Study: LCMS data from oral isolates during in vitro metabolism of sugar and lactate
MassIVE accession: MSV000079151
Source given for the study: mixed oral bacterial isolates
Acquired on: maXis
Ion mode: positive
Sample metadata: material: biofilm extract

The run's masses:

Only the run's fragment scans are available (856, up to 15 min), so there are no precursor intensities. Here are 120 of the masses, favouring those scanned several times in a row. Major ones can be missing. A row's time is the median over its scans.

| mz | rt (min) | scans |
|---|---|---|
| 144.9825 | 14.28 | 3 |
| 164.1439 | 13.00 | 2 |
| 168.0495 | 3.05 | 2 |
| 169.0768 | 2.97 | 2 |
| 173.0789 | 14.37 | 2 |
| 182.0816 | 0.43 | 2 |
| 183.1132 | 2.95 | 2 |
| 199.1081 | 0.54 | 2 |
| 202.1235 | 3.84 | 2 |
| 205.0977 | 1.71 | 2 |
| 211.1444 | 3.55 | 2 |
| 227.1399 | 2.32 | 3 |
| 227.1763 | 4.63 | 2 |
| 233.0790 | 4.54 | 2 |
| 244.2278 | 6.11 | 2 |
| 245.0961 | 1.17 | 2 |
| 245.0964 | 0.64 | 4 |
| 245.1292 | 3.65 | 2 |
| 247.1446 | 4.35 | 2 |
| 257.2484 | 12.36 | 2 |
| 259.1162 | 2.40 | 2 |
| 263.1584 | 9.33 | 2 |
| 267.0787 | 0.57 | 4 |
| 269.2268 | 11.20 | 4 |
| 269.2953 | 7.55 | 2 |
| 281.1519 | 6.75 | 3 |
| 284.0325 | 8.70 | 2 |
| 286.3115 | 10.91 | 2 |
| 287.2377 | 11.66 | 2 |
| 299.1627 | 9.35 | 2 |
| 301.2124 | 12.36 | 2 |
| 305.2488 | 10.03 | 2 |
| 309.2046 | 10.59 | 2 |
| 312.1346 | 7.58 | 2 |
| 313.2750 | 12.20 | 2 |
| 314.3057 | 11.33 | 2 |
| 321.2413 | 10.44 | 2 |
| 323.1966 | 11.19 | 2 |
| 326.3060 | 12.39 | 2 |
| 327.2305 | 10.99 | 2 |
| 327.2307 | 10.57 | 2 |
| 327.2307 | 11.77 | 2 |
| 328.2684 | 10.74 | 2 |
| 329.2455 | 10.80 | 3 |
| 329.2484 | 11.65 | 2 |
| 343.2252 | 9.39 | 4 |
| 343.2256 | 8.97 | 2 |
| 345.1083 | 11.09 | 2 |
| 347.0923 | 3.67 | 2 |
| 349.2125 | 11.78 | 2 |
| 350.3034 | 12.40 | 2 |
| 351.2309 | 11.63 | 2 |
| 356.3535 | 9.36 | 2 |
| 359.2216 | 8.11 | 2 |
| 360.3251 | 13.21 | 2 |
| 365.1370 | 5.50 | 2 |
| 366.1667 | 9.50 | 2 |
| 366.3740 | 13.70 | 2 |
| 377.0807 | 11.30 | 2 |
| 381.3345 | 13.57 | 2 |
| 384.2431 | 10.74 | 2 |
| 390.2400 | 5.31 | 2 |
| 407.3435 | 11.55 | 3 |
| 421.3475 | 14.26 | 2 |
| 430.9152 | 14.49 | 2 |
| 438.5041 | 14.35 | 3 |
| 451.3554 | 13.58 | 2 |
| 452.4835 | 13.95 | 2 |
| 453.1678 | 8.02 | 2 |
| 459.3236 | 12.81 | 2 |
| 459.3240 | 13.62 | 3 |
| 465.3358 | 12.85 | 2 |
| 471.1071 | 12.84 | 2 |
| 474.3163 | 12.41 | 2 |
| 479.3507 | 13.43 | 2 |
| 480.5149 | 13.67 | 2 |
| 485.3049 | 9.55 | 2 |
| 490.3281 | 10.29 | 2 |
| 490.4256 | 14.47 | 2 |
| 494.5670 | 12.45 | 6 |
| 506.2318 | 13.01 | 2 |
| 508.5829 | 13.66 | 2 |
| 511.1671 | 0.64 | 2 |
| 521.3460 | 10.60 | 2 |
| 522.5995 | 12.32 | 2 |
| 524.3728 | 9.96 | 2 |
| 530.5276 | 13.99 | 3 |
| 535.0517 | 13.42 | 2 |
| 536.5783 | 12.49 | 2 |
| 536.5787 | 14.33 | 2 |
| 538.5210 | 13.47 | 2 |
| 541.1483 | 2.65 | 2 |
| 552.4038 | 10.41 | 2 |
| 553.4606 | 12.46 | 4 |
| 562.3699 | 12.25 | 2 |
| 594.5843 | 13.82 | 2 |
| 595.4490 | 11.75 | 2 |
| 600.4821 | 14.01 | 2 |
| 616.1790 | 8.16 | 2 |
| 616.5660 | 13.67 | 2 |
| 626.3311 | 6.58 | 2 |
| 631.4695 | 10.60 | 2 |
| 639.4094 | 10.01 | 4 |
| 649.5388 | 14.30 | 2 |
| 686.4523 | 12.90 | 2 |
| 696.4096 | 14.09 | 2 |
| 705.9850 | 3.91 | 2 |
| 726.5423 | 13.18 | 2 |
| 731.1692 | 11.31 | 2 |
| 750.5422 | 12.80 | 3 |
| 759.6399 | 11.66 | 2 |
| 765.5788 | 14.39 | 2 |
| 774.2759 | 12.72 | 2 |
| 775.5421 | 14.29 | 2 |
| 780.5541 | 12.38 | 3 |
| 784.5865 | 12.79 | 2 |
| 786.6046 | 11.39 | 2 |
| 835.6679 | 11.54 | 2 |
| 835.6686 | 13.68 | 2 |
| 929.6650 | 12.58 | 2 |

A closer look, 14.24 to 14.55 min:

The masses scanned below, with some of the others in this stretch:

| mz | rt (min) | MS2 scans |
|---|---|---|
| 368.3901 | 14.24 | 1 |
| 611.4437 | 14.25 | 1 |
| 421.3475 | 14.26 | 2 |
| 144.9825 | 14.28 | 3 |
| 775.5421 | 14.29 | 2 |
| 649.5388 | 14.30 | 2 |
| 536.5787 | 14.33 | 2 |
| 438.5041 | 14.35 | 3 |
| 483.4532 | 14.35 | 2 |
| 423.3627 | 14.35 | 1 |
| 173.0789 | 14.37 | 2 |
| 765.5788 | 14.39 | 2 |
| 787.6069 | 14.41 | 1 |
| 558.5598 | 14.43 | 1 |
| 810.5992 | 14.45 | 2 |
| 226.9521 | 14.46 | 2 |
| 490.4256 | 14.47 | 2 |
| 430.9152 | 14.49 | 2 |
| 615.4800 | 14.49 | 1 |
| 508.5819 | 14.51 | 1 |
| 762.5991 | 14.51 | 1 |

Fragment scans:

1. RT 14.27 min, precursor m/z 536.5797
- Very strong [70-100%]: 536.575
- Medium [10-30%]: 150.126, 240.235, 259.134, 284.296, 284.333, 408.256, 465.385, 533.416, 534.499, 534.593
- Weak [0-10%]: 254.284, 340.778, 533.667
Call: Tentative composition C36H74NO+. This scan alone may not settle the call.

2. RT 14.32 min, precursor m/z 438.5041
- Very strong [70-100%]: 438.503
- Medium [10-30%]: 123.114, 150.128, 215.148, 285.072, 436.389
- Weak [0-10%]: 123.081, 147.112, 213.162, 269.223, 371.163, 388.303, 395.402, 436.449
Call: Tentative composition C30H64N+. This scan alone may not settle the call.

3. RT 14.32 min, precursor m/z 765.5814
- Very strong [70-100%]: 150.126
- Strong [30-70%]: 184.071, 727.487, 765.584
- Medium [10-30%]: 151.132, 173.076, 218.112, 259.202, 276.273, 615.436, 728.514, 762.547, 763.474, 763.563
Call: Tentatively the lipid PS O-34:1 (C40H78NO9P, [M+NH4]+). (p = 0.57).
Assigned peaks: m/z 150.126 C10H16N+; m/z 259.202 C13H27N2O3+; m/z 615.436 C29H64N2O9P+

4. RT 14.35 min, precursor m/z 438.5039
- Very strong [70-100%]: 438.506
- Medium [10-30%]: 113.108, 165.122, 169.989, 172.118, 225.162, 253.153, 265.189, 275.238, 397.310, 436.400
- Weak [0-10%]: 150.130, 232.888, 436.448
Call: Tentative composition C30H64N+. This scan alone may not settle the call.

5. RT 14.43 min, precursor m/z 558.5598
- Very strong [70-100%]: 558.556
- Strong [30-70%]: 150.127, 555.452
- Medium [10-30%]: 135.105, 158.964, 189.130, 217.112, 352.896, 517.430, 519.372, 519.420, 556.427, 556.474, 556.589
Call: Tentative composition C36H73NNaO+. This ion alone may not settle the call.

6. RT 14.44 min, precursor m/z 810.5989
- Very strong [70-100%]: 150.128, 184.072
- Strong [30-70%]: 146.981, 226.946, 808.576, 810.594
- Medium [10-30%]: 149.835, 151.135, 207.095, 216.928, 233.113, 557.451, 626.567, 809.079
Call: Tentatively the lipid PC 38:4 (C46H84NO8P, [M+H]+). (p = 0.64).
Assigned peaks: m/z 150.128 C10H16N+; m/z 184.072 C5H15NO4P+; m/z 810.594 precursor

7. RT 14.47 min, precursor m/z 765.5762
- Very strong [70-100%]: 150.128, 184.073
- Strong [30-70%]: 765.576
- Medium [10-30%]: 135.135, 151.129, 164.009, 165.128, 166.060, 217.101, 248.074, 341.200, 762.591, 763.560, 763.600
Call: Tentatively the lipid PS O-34:1 (C40H78NO9P, [M+NH4]+). (p = 0.57).
Assigned peaks: m/z 150.128 C10H16N+; m/z 164.009 C4H7NO4P+; m/z 165.128 C11H17O+; m/z 184.073 C5H15NO4P+; m/z 765.576 precursor

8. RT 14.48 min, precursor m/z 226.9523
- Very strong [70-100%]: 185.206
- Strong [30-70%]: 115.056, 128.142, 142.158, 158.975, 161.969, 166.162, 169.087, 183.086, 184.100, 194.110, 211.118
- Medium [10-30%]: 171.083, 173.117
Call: Unknown.

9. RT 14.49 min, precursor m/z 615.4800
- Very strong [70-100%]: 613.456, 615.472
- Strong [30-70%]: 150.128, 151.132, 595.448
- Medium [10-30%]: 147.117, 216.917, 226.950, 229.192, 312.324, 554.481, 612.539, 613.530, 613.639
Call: Fragments with one fitting formula: 150.128 C10H16N+.

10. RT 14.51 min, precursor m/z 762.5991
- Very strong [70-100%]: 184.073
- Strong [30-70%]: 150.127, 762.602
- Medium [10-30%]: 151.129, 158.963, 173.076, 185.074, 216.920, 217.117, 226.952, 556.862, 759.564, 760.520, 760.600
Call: Tentatively the lipid PC 34:0 (C42H84NO8P, [M+H]+).

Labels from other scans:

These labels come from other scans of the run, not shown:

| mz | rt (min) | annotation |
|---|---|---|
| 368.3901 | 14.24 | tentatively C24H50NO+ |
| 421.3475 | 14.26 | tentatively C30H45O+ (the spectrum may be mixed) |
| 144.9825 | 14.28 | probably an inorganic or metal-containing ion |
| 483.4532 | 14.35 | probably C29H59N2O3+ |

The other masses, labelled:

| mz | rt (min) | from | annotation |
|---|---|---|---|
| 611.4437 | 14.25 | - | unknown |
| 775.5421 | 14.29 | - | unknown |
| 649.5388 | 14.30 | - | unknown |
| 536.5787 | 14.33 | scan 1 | tentatively C36H74NO+ |
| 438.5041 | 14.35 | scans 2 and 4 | tentatively C30H64N+ |
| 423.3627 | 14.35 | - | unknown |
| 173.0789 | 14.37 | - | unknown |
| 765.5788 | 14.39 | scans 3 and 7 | tentatively PS O-34:1, C40H78NO9P [M+NH4]+ |
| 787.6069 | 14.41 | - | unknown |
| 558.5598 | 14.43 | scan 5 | tentatively C36H73NNaO+ |
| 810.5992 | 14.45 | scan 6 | tentatively PC 38:4, C46H84NO8P [M+H]+ |
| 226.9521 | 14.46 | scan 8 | unknown |
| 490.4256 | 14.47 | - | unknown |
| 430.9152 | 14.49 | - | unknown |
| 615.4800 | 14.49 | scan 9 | unknown |
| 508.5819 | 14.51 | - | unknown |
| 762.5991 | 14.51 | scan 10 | tentatively PC 34:0, C42H84NO8P [M+H]+ |